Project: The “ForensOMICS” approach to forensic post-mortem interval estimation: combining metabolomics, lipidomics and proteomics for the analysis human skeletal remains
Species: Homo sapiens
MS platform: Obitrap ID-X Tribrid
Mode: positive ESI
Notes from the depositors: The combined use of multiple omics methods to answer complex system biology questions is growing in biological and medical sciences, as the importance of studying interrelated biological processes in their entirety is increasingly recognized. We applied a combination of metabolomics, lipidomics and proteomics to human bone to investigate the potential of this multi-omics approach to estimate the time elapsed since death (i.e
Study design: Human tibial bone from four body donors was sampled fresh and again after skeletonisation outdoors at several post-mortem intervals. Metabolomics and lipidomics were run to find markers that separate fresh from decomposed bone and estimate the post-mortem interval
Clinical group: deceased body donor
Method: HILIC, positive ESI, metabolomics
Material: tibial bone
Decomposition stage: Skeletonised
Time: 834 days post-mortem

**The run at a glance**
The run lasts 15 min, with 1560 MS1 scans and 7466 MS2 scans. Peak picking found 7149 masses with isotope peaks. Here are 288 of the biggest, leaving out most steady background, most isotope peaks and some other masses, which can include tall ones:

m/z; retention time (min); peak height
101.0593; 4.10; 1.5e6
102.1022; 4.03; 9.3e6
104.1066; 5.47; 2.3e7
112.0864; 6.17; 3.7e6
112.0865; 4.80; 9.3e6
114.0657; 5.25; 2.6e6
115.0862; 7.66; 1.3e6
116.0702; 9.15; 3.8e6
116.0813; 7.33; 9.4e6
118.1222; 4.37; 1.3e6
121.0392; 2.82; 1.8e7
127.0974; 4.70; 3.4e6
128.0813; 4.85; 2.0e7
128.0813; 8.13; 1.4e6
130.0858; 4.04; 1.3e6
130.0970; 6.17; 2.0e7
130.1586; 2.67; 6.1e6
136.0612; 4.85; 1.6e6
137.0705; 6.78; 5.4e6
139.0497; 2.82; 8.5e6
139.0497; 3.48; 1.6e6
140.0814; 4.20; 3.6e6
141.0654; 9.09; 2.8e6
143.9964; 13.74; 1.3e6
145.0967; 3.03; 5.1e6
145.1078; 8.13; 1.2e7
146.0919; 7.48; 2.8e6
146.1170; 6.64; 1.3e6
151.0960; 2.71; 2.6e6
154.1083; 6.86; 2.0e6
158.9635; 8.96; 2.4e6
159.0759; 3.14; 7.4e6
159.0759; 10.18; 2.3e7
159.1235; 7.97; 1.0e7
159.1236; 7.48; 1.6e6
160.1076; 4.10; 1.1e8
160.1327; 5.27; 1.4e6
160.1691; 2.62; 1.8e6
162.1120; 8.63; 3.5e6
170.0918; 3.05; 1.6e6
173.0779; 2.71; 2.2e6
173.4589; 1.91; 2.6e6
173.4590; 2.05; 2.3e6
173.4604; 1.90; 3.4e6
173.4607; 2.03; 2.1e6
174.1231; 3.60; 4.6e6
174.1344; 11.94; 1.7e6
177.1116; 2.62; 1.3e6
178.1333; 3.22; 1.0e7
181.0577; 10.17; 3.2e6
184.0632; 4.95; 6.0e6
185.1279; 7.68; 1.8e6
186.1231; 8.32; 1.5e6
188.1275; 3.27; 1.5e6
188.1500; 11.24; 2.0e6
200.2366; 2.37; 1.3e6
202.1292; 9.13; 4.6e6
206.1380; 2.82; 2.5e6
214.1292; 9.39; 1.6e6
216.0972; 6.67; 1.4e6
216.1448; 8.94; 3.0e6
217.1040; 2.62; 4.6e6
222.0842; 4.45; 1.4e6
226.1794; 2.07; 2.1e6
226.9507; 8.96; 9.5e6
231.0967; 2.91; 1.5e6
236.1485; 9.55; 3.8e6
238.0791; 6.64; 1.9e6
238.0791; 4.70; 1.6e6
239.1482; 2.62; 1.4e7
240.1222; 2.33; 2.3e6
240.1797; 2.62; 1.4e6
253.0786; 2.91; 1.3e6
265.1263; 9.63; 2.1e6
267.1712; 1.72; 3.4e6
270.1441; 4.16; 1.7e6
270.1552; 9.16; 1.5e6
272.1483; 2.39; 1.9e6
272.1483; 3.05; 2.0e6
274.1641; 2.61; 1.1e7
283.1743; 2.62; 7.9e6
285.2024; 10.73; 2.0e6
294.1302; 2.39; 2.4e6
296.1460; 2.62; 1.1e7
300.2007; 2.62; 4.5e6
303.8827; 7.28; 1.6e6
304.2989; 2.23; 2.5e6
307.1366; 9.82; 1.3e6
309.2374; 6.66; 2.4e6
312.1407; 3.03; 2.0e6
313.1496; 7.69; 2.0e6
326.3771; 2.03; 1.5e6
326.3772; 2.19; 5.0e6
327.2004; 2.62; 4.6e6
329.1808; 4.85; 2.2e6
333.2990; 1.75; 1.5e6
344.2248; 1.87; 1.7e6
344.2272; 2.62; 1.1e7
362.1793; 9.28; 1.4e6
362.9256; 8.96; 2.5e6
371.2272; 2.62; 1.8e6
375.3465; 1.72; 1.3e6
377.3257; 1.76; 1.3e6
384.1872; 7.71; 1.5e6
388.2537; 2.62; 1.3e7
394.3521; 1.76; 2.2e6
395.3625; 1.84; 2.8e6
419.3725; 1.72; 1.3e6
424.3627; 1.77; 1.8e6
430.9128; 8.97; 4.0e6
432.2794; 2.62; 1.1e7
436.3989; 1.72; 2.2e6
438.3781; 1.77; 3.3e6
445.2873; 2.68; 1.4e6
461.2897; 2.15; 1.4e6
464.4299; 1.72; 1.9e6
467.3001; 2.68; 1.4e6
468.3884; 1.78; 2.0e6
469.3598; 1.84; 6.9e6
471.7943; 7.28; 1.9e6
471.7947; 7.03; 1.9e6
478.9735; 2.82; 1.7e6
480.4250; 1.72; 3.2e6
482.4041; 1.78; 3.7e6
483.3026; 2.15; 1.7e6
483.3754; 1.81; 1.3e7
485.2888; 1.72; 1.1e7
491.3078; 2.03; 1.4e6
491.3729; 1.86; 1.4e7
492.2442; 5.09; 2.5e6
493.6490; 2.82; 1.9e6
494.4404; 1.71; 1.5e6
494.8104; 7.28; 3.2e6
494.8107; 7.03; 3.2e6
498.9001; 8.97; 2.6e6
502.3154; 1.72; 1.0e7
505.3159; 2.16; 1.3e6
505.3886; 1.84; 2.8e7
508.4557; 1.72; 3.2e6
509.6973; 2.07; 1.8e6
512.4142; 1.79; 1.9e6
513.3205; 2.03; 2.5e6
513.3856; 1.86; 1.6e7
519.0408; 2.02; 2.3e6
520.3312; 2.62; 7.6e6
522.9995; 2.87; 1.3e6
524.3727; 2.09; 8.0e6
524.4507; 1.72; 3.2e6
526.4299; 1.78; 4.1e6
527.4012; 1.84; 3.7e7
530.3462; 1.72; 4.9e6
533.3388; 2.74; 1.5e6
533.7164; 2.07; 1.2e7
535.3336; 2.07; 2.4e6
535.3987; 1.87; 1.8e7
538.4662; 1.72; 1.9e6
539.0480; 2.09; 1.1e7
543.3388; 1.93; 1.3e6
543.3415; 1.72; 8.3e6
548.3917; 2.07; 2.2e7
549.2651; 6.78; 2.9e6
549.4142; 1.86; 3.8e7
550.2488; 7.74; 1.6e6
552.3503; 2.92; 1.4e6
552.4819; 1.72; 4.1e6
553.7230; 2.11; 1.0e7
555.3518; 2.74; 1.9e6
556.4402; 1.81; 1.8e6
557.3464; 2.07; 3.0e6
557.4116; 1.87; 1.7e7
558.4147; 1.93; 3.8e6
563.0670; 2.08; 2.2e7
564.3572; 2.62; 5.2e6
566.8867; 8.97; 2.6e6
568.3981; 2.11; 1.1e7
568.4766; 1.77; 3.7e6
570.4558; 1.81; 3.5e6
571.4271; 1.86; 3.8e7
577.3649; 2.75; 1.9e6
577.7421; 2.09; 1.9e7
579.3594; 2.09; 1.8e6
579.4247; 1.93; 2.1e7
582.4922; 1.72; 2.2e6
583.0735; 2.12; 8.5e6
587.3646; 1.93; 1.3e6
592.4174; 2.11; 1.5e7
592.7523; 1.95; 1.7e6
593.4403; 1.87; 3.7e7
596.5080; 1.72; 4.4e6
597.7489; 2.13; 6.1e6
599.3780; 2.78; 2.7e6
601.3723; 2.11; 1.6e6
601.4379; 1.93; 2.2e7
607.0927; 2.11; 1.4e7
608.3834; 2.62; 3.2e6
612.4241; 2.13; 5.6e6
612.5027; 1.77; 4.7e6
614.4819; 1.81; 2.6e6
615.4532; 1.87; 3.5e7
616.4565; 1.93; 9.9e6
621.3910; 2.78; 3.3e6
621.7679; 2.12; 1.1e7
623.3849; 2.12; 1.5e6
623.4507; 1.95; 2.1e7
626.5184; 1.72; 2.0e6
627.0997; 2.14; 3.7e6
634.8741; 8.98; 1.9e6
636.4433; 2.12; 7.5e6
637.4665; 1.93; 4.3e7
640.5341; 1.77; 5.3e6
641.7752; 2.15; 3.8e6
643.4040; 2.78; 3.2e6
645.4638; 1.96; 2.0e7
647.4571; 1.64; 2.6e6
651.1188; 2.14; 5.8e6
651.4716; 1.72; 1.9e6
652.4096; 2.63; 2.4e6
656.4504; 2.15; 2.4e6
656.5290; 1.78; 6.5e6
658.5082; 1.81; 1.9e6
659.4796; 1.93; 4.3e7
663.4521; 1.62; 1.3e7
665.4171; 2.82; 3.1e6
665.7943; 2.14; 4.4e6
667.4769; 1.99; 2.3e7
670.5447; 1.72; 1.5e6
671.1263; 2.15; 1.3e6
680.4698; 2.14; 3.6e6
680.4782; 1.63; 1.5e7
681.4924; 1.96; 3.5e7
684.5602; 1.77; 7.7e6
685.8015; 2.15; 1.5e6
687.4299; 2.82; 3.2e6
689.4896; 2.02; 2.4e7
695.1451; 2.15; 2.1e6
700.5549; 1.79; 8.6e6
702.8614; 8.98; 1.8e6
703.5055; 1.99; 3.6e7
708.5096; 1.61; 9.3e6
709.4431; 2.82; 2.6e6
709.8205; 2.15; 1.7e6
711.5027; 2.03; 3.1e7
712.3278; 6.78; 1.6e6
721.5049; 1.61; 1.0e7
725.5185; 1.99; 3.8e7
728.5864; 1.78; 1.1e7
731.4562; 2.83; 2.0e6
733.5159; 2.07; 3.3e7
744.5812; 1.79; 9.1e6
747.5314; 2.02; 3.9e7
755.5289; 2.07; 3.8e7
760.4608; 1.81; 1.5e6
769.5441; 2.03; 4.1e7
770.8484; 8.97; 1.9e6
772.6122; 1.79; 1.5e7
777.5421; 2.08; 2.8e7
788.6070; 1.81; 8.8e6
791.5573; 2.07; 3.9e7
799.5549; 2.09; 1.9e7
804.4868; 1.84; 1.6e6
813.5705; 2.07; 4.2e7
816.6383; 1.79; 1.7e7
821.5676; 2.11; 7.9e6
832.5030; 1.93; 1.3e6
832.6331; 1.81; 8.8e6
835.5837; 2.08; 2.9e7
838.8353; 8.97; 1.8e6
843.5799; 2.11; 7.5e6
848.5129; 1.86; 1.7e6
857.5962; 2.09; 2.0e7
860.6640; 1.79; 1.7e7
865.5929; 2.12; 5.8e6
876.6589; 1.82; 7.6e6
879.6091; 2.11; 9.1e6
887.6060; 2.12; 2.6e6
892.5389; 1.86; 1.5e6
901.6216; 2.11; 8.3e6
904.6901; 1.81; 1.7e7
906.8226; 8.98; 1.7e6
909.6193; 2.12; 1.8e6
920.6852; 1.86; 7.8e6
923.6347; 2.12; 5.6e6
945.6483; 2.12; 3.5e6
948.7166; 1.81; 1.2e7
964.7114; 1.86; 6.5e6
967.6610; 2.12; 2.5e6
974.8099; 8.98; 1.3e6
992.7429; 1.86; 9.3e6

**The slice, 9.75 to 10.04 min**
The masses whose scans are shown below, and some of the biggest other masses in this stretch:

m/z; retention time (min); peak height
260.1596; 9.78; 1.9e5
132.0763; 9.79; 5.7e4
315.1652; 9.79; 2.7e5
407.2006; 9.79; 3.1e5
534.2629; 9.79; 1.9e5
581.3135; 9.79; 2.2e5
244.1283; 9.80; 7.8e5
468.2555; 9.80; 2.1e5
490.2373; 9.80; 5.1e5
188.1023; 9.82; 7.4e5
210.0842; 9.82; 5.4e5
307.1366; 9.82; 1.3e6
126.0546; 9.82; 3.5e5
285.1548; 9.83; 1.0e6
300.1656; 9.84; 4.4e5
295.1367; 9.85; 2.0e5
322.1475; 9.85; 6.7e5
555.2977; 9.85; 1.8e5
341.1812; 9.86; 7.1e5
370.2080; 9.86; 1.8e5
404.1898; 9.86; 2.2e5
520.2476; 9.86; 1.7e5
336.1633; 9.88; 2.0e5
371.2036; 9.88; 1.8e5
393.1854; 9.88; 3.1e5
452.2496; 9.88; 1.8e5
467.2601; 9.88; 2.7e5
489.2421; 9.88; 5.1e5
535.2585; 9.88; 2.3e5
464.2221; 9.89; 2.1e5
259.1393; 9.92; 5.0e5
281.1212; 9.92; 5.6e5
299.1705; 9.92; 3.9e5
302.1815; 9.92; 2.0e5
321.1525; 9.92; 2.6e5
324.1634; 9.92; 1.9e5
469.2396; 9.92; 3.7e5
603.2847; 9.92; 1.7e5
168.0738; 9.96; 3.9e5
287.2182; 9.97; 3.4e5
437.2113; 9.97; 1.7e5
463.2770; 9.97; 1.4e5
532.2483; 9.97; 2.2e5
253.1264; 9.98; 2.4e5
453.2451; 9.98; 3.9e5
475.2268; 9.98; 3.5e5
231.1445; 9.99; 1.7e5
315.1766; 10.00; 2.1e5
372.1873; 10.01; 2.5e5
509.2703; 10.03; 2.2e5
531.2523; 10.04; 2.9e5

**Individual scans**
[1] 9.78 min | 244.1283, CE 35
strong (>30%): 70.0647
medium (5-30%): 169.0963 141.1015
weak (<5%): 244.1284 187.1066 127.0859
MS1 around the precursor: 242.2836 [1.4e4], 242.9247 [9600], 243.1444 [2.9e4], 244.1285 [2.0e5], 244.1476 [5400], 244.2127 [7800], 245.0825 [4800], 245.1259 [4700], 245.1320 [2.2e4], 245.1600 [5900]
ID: Ion C10H18N3O4+, likely [M+H]+ of C10H17N3O4; structure open.
Annotated peaks:
70.0647 = C4H8N+ loss of C6H10N2O4
127.0859 = C6H11N2O+ loss of C4H7NO3
141.1015 = C7H13N2O+ loss of C3H5NO3
169.0963 = C8H13N2O2+ loss of C2H5NO2
244.1284 = C10H18N3O4+ precursor
Candidates for C10H17N3O4 [M+H]+, with the chance of each:
Gly-Pro-Ala, CC(NC(=O)C1CCCN1C(=O)CN)C(=O)O (21%)
Pro-Ala-Gly, CC(NC(=O)C1CCCN1)C(=O)NCC(=O)O (5%)
not listed (74%)

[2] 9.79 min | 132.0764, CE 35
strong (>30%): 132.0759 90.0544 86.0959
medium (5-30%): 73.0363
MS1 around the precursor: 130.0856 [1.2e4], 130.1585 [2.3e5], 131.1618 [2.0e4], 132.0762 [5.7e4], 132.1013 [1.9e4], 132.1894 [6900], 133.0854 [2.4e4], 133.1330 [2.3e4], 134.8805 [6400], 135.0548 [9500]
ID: Best ion formula, uncertain: C4H10N3O2+.

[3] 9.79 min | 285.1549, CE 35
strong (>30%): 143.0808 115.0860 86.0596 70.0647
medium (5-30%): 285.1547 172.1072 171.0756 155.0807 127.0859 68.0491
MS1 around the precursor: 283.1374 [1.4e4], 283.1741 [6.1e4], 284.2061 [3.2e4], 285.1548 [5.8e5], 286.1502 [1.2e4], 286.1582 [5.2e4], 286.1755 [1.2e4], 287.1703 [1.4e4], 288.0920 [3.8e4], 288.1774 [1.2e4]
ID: Ion C12H21N4O4+, likely [M+H]+ of C12H20N4O4; structure open. Class: Carboxylic acids and derivatives.
Annotated peaks:
68.0491 = C4H6N+
70.0647 = C4H8N+
86.0596 = C4H8NO+ loss of C8H13N3O3
115.0860 = C5H11N2O+ loss of C7H10N2O3
127.0859 = C6H11N2O+ loss of C6H10N2O3
143.0808 = C6H11N2O2+ loss of C6H10N2O2
155.0807 = C7H11N2O2+ loss of C5H10N2O2
171.0756 = C7H11N2O3+ loss of C5H10N2O
172.1072 = C7H14N3O2+ loss of C5H7NO2
285.1547 = C12H21N4O4+ precursor
Candidates for C12H20N4O4 [M+H]+, with the chance of each:
NC(=O)C1CCCN1C(=O)CNC(=O)C1CC(O)CN1 (in silico) (21%)
not listed (79%)

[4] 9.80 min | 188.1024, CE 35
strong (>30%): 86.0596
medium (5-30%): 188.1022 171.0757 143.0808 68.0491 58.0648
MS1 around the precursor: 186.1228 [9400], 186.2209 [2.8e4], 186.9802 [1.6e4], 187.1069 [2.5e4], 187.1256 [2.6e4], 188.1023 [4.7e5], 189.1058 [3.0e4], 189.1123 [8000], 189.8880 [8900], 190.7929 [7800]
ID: Tentatively N-(2-amino-2-oxoethyl)-4-hydroxypyrrolidine-2-carboxamide, NC(=O)CNC(=O)C1CC(O)CN1 or a related isomer (C7H13N3O3, [M+H]+). Class: Carboxylic acids and derivatives.
Annotated peaks:
58.0648 = C3H8N+ loss of C4H6N2O3
68.0491 = C4H6N+ loss of C3H8N2O3
86.0596 = C4H8NO+ loss of C3H6N2O2
143.0808 = C6H11N2O2+ loss of CH3NO
171.0757 = C7H11N2O3+ loss of NH3
188.1022 = C7H14N3O3+ precursor

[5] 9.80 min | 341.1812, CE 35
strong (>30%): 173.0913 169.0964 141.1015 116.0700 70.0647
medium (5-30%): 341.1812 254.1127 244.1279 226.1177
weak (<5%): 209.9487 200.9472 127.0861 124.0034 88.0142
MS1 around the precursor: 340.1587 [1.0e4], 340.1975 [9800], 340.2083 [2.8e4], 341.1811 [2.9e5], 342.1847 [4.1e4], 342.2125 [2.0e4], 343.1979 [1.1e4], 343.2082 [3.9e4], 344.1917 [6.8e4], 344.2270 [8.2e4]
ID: Ion C15H25N4O5+, likely [M+H]+ of C15H24N4O5; structure open. Class: Polypeptides.
Annotated peaks:
70.0647 = C4H8N+
116.0700 = C5H10NO2+
127.0861 = C6H11N2O+
141.1015 = C7H13N2O+
169.0964 = C8H13N2O2+ loss of C7H12N2O3
173.0913 = C7H13N2O3+ loss of C8H12N2O2
226.1177 = C10H16N3O3+ loss of C5H9NO2
244.1279 = C10H18N3O4+ loss of C5H7NO
254.1127 = C11H16N3O4+ loss of C4H9NO
341.1812 = C15H25N4O5+ precursor
Candidates for C15H24N4O5 [M+H]+, with the chance of each:
CC(NC(=O)C1CCCN1)C(=O)NCC(=O)N1CCCC1C(=O)O (in silico) (23%)
not listed (77%)

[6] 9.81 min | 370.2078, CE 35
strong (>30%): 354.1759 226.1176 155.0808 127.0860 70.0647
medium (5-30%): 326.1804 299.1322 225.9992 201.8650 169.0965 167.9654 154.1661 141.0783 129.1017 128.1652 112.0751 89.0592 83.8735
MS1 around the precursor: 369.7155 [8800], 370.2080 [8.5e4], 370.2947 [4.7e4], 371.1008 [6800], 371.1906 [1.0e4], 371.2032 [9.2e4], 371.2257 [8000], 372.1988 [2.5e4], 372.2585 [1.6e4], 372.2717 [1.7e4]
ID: Not annotated.

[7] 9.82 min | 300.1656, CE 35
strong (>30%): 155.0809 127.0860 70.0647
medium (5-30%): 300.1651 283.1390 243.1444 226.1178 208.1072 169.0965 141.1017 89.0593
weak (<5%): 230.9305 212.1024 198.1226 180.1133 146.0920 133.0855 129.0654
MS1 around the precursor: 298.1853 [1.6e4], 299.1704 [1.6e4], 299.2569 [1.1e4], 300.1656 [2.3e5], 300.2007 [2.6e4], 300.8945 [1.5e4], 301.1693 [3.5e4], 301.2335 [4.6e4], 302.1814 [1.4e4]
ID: Ion C12H22N5O4+, likely [M+H]+ of C12H21N5O4; structure open. Class: Polypeptides.
Annotated peaks:
70.0647 = C4H8N+
89.0593 = C4H9O2+
127.0860 = C6H11N2O+ loss of C6H11N3O3
141.1017 = C7H13N2O+ loss of C5H9N3O3
155.0809 = C7H11N2O2+ loss of C5H11N3O2
169.0965 = C8H13N2O2+ loss of C4H9N3O2
208.1072 = C10H14N3O2+ loss of C2H8N2O2
226.1178 = C10H16N3O3+ loss of C2H6N2O
243.1444 = C10H19N4O3+ loss of C2H3NO
283.1390 = C12H19N4O4+ loss of NH3
300.1651 = C12H22N5O4+ precursor
Candidates for C12H21N5O4 [M+H]+, with the chance of each:
CC(NC(=O)C1CCCN1C(=O)CN)C(=O)NCC(N)=O (in silico) (21%)
not listed (79%)

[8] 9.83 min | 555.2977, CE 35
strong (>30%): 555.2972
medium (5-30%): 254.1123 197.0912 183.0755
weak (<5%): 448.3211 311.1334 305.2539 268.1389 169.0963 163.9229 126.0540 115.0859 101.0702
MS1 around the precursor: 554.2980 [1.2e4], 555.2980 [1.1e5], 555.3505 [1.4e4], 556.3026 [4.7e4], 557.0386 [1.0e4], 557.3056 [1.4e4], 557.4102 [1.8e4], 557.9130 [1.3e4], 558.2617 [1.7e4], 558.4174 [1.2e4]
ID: Formula candidates: C24H44N4NaO9+ 0.22.

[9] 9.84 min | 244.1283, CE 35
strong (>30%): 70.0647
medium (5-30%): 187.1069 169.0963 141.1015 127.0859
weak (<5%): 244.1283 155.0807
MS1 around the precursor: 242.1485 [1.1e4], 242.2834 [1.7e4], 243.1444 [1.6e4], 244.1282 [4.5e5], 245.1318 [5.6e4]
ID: Ion C10H18N3O4+, likely [M+H]+ of C10H17N3O4; structure open.
Annotated peaks:
70.0647 = C4H8N+ loss of C6H10N2O4
127.0859 = C6H11N2O+ loss of C4H7NO3
141.1015 = C7H13N2O+ loss of C3H5NO3
155.0807 = C7H11N2O2+ loss of C3H7NO2
169.0963 = C8H13N2O2+ loss of C2H5NO2
187.1069 = C8H15N2O3+ loss of C2H3NO
244.1283 = C10H18N3O4+ precursor
Candidates for C10H17N3O4 [M+H]+, with the chance of each:
Gly-Pro-Ala, CC(NC(=O)C1CCCN1C(=O)CN)C(=O)O (21%)
Pro-Ala-Gly, CC(NC(=O)C1CCCN1)C(=O)NCC(=O)O (5%)
not listed (74%)

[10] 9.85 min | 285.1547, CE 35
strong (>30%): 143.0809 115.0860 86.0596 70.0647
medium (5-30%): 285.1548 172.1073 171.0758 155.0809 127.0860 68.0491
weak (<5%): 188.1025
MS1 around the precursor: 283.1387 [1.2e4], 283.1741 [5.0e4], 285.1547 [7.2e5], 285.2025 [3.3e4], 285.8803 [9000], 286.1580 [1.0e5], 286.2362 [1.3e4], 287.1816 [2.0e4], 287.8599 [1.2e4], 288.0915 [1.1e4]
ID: Ion formula C12H21N4O4+; adduct and structure open. Class: Carboxylic acids and derivatives.
Annotated peaks:
68.0491 = C4H6N+
70.0647 = C4H8N+
86.0596 = C4H8NO+ loss of C8H13N3O3
115.0860 = C5H11N2O+ loss of C7H10N2O3
127.0860 = C6H11N2O+ loss of C6H10N2O3
143.0809 = C6H11N2O2+ loss of C6H10N2O2
155.0809 = C7H11N2O2+ loss of C5H10N2O2
171.0758 = C7H11N2O3+ loss of C5H10N2O
172.1073 = C7H14N3O2+ loss of C5H7NO2
285.1548 = C12H21N4O4+ precursor

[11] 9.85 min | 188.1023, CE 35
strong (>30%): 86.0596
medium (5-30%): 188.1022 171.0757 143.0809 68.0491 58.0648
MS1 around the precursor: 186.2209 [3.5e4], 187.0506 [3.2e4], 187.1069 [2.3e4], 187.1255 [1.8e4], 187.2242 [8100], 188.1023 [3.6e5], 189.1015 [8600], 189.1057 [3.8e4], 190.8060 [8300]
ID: Ion formula C7H14N3O3+; adduct and structure open. Class: Carboxylic acids and derivatives.
Annotated peaks:
58.0648 = C3H8N+ loss of C4H6N2O3
68.0491 = C4H6N+ loss of C3H8N2O3
86.0596 = C4H8NO+ loss of C3H6N2O2
143.0809 = C6H11N2O2+ loss of CH3NO
171.0757 = C7H11N2O3+ loss of NH3
188.1022 = C7H14N3O3+ precursor

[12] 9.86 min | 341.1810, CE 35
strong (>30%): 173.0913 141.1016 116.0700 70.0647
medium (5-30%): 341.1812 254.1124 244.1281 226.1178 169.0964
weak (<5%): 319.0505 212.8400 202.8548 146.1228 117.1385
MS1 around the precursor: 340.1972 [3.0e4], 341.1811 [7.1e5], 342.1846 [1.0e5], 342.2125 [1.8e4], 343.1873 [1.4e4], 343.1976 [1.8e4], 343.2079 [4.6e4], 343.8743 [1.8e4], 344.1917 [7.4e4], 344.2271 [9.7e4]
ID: Ion C15H25N4O5+, likely [M+H]+ of C15H24N4O5; structure open. Class: Polypeptides.
Annotated peaks:
70.0647 = C4H8N+
116.0700 = C5H10NO2+
141.1016 = C7H13N2O+
169.0964 = C8H13N2O2+ loss of C7H12N2O3
173.0913 = C7H13N2O3+ loss of C8H12N2O2
226.1178 = C10H16N3O3+ loss of C5H9NO2
244.1281 = C10H18N3O4+ loss of C5H7NO
254.1124 = C11H16N3O4+ loss of C4H9NO
341.1812 = C15H25N4O5+ precursor
Candidates for C15H24N4O5 [M+H]+, with the chance of each:
CC(NC(=O)C1CCCN1)C(=O)NCC(=O)N1CCCC1C(=O)O (in silico) (23%)
not listed (77%)

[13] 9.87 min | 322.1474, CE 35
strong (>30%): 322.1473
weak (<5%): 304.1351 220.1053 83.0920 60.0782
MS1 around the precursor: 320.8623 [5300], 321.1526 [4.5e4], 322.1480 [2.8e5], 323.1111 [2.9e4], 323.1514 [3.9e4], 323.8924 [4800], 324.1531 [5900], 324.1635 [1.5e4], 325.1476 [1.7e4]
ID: Appears at about the same time as scan 7, and the two masses fit one molecule, C12H21N5O4, as [M+H]+ there and [M+Na]+ here. So this ion is probably C12H21N5NaO4+.

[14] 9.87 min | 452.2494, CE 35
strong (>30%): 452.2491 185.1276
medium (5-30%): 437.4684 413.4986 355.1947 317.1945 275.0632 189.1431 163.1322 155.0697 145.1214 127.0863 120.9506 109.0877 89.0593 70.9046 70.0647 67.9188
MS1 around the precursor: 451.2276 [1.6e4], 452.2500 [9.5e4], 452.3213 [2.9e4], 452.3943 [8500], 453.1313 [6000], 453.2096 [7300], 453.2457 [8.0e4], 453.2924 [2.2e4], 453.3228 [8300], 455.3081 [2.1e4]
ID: Unassigned.

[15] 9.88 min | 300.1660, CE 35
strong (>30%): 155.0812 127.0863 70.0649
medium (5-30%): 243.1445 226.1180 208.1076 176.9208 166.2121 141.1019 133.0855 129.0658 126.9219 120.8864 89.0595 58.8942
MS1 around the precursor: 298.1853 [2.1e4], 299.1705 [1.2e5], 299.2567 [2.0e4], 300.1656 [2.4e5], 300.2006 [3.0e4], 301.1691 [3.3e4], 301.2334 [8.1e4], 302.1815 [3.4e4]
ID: Ion C12H22N5O4+, likely [M+H]+ of C12H21N5O4; structure open. Class: Polypeptides.
Annotated peaks:
70.0649 = C4H8N+
89.0595 = C4H9O2+
127.0863 = C6H11N2O+ loss of C6H11N3O3
129.0658 = C5H9N2O2+ loss of C7H13N3O2
133.0855 = C6H13O3+ loss of C6H9N5O
141.1019 = C7H13N2O+ loss of C5H9N3O3
155.0812 = C7H11N2O2+ loss of C5H11N3O2
208.1076 = C10H14N3O2+ loss of C2H8N2O2
226.1180 = C10H16N3O3+ loss of C2H6N2O
243.1445 = C10H19N4O3+ loss of C2H3NO
Candidates for C12H21N5O4 [M+H]+, with the chance of each:
CC(NC(=O)C1CCCN1C(=O)CN)C(=O)NCC(N)=O (in silico) (21%)
not listed (79%)

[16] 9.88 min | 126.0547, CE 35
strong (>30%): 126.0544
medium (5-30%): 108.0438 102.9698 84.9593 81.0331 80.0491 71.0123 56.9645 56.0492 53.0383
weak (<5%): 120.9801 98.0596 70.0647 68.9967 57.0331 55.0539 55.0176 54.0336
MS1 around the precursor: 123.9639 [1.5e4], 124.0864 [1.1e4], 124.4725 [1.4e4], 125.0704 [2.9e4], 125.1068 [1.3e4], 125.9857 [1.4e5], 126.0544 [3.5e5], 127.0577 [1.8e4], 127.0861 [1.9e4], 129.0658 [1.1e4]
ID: Ion C6H8NO2+, likely [M+H]+ of C6H7NO2; structure open.
Annotated peaks:
53.0383 = C4H5+ loss of C2H3NO2
54.0336 = C3H4N+ loss of C3H4O2
55.0176 = C3H3O+ loss of C3H5NO
55.0539 = C4H7+ loss of C2HNO2
56.0492 = C3H6N+ loss of C3H2O2
57.0331 = C3H5O+ loss of C3H3NO
68.9967 = C3HO2+ loss of C3H7N
70.0647 = C4H8N+ loss of C2O2
71.0123 = C3H3O2+ loss of C3H5N
80.0491 = C5H6N+ loss of CH2O2
81.0331 = C5H5O+ loss of CH3NO
98.0596 = C5H8NO+ loss of CO
108.0438 = C6H6NO+ loss of H2O
126.0544 = C6H8NO2+ precursor
Candidates for C6H7NO2 [M+H]+, with the chance of each:
7-methyl-4H-1,4-oxazepin-5-one, CC1=CC(=O)NC=CO1 (7%)
2-methyl-4H-1,4-oxazepin-5-one, CC1=CNC(=O)C=CO1 (6%)
Cc1occc(=O)c1N (in silico) (4%)
2-methyl-1,4-oxazepin-6-ol, CC1=CN=CC(O)=CO1 (3%)
Cc1c(N)occc1=O (in silico) (3%)
not listed (77%)

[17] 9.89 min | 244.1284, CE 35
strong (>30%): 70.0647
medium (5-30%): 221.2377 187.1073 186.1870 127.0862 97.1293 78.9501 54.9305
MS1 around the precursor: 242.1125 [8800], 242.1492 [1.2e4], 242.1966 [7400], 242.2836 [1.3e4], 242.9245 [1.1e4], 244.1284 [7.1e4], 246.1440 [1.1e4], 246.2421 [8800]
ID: Ion C10H18N3O4+, likely [M+H]+ of C10H17N3O4; structure open.
Annotated peaks:
70.0647 = C4H8N+ loss of C6H10N2O4
127.0862 = C6H11N2O+ loss of C4H7NO3
187.1073 = C8H15N2O3+ loss of C2H3NO

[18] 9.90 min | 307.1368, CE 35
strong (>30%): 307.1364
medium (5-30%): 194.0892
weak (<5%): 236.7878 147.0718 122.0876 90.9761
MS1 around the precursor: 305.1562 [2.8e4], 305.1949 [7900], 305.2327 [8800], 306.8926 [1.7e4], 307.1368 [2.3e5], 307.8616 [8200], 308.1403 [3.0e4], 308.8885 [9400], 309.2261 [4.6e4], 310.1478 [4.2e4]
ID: Elutes with scan 3, and together they fit one molecule, C12H20N4O4, as [M+H]+ there and [M+Na]+ here. That would make the ion C12H20N4NaO4+.

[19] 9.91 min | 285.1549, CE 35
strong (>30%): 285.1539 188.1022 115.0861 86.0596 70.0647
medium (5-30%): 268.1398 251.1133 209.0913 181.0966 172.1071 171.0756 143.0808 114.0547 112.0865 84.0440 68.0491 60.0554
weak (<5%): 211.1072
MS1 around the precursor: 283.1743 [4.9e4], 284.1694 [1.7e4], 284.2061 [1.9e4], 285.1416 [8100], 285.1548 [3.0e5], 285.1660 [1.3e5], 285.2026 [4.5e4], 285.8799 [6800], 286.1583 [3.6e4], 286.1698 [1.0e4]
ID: Ion C12H21N4O4+, likely [M+H]+ of C12H20N4O4; structure open. Class: Carboxylic acids and derivatives.
Annotated peaks:
68.0491 = C4H6N+
70.0647 = C4H8N+
84.0440 = C4H6NO+
86.0596 = C4H8NO+ loss of C8H13N3O3
112.0865 = C5H10N3+ loss of C7H11NO4
114.0547 = C5H8NO2+ loss of C7H13N3O2
115.0861 = C5H11N2O+ loss of C7H10N2O3
143.0808 = C6H11N2O2+ loss of C6H10N2O2
171.0756 = C7H11N2O3+ loss of C5H10N2O
172.1071 = C7H14N3O2+ loss of C5H7NO2
181.0966 = C9H13N2O2+ loss of C3H8N2O2
188.1022 = C7H14N3O3+ loss of C5H7NO
209.0913 = C10H13N2O3+ loss of C2H8N2O
211.1072 = C10H15N2O3+ loss of C2H6N2O
251.1133 = C11H15N4O3+
285.1539 = C12H21N4O4+ precursor
Candidates for C12H20N4O4 [M+H]+, with the chance of each:
NC(=O)CNC(=O)C1CC(O)CN1C(=O)C1CCCN1 (in silico) (21%)
not listed (79%)

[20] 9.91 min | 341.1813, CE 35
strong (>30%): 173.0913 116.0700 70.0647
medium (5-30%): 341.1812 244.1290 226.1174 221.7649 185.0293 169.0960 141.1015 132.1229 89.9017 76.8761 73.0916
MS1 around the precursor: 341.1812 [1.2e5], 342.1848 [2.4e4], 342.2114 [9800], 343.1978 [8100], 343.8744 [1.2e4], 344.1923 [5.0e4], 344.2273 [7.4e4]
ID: Ion C15H25N4O5+, likely [M+H]+ of C15H24N4O5; structure open. Class: Polypeptides.
Annotated peaks:
70.0647 = C4H8N+
116.0700 = C5H10NO2+
141.1015 = C7H13N2O+
169.0960 = C8H13N2O2+ loss of C7H12N2O3
173.0913 = C7H13N2O3+ loss of C8H12N2O2
185.0293 = C5H5N4O4+ loss of C10H20O
226.1174 = C10H16N3O3+ loss of C5H9NO2
341.1812 = C15H25N4O5+ precursor
Candidates for C15H24N4O5 [M+H]+, with the chance of each:
CC(NC(=O)C1CCCN1)C(=O)NCC(=O)N1CCCC1C(=O)O (in silico) (23%)
not listed (77%)

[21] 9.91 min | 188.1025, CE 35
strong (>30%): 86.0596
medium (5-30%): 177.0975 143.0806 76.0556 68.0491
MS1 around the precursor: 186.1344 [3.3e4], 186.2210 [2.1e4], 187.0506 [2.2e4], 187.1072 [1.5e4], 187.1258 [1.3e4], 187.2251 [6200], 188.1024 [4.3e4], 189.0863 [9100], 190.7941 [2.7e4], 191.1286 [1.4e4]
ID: Tentatively N-(2-amino-2-oxoethyl)-4-hydroxypyrrolidine-2-carboxamide, NC(=O)CNC(=O)C1CC(O)CN1 or a related isomer (C7H13N3O3, [M+H]+). Class: Carboxylic acids and derivatives.
Annotated peaks:
68.0491 = C4H6N+ loss of C3H8N2O3
86.0596 = C4H8NO+ loss of C3H6N2O2
143.0806 = C6H11N2O2+ loss of CH3NO

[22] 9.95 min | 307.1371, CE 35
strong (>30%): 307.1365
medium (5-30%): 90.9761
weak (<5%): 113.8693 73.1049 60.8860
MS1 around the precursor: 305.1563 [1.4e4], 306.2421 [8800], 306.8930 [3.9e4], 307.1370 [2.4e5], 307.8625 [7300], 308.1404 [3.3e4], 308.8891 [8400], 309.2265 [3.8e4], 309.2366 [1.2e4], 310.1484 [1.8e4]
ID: Appears at about the same time as scan 3, and the two masses fit one molecule, C12H20N4O4, as [M+H]+ there and [M+Na]+ here. So this ion is probably C12H20N4NaO4+.

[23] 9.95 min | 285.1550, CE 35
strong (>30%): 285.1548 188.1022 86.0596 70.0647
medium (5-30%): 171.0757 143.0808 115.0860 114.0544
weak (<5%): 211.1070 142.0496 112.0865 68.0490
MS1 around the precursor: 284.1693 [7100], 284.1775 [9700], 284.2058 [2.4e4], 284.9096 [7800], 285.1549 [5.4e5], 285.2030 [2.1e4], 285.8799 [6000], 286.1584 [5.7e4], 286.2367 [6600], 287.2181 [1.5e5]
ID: Ion C12H21N4O4+, likely [M+H]+ of C12H20N4O4; structure open. Class: Carboxylic acids and derivatives.
Annotated peaks:
68.0490 = C4H6N+
70.0647 = C4H8N+
86.0596 = C4H8NO+ loss of C8H13N3O3
114.0544 = C5H8NO2+ loss of C7H13N3O2
115.0860 = C5H11N2O+ loss of C7H10N2O3
143.0808 = C6H11N2O2+ loss of C6H10N2O2
171.0757 = C7H11N2O3+ loss of C5H10N2O
188.1022 = C7H14N3O3+ loss of C5H7NO
211.1070 = C10H15N2O3+ loss of C2H6N2O
285.1548 = C12H21N4O4+ precursor
Candidates for C12H20N4O4 [M+H]+, with the chance of each:
NC(=O)CNC(=O)C1CC(O)CN1C(=O)C1CCCN1 (in silico) (21%)
not listed (79%)

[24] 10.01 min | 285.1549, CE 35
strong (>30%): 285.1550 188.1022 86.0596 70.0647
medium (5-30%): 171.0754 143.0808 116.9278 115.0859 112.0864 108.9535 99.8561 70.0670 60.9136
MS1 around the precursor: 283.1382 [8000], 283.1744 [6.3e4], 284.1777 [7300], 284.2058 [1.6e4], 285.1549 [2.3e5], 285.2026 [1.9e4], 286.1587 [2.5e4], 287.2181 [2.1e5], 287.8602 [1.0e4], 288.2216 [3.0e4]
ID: Ion C12H21N4O4+, likely [M+H]+ of C12H20N4O4; structure open. Class: Carboxylic acids and derivatives.
Annotated peaks:
70.0647 = C4H8N+
86.0596 = C4H8NO+ loss of C8H13N3O3
112.0864 = C5H10N3+ loss of C7H11NO4
115.0859 = C5H11N2O+ loss of C7H10N2O3
143.0808 = C6H11N2O2+ loss of C6H10N2O2
171.0754 = C7H11N2O3+ loss of C5H10N2O
188.1022 = C7H14N3O3+ loss of C5H7NO
285.1550 = C12H21N4O4+ precursor
Candidates for C12H20N4O4 [M+H]+, with the chance of each:
NC(=O)CNC(=O)C1CC(O)CN1C(=O)C1CCCN1 (in silico) (21%)
not listed (79%)

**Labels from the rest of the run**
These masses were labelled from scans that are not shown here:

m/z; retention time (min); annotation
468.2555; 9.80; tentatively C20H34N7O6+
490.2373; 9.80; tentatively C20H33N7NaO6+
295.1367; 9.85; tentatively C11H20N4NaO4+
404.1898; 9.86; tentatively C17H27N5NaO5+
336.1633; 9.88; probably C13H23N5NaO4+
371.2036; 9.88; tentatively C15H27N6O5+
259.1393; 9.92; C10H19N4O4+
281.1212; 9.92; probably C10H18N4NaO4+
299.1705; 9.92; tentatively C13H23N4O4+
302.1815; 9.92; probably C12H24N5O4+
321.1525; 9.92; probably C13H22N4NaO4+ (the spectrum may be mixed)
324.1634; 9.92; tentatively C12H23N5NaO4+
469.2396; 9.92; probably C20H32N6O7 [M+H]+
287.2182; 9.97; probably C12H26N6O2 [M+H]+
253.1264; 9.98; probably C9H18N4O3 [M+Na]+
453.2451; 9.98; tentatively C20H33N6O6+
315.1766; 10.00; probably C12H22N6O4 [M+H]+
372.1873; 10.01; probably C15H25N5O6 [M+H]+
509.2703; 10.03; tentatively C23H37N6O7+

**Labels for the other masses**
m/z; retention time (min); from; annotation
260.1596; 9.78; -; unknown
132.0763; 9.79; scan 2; tentatively C4H10N3O2+
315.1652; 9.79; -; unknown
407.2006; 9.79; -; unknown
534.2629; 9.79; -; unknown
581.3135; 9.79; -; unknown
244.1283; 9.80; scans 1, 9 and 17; probably C10H17N3O4 [M+H]+
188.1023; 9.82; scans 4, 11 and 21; tentatively N-(2-amino-2-oxoethyl)-4-hydroxypyrrolidine-2-carboxamide or an isomer, C7H13N3O3 [M+H]+
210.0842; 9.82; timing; probably [M+Na]+ of the molecule that gives 188.1023 (C7H13N3O3)
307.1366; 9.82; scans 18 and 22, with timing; probably [M+Na]+ of the molecule that gives 285.1548 (C12H20N4O4)
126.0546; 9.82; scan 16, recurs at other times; probably C6H7NO2 [M+H]+ (perhaps background, or a peak's tail)
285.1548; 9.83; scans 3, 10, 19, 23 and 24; probably C12H20N4O4 [M+H]+
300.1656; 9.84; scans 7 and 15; probably C12H21N5O4 [M+H]+
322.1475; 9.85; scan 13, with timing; probably [M+Na]+ of the molecule that gives 300.1656 (C12H21N5O4)
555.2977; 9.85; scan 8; unknown
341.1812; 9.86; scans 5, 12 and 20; probably C15H24N4O5 [M+H]+
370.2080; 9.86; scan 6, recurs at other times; unknown (perhaps background, or a peak's tail)
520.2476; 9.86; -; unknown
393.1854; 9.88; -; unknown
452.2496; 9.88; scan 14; unknown
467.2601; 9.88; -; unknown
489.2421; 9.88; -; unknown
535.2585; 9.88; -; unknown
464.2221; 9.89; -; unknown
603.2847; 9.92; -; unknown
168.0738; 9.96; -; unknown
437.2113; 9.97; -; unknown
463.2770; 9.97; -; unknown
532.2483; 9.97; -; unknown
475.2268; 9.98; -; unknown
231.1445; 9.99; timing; probably [M+H]+ of the molecule that gives 253.1264 (C9H18N4O3)
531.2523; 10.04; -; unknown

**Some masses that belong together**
- At 9.82 min, 2 masses probably come from one molecule, tentatively N-(2-amino-2-oxoethyl)-4-hydroxypyrrolidine-2-carboxamide or an isomer (C7H13N3O3): 188.1023 [M+H]+ and 210.0842 [M+Na]+.
- At 9.83 min, 2 masses probably come from one molecule, C12H20N4O4: 285.1548 [M+H]+ and 307.1366 [M+Na]+.
- At 9.84 min, 2 masses probably come from one molecule, C12H21N5O4: 300.1656 [M+H]+ and 322.1475 [M+Na]+.
- At 9.98 min, 2 masses probably come from one molecule, C9H18N4O3: 253.1264 [M+Na]+ and 231.1445 [M+H]+.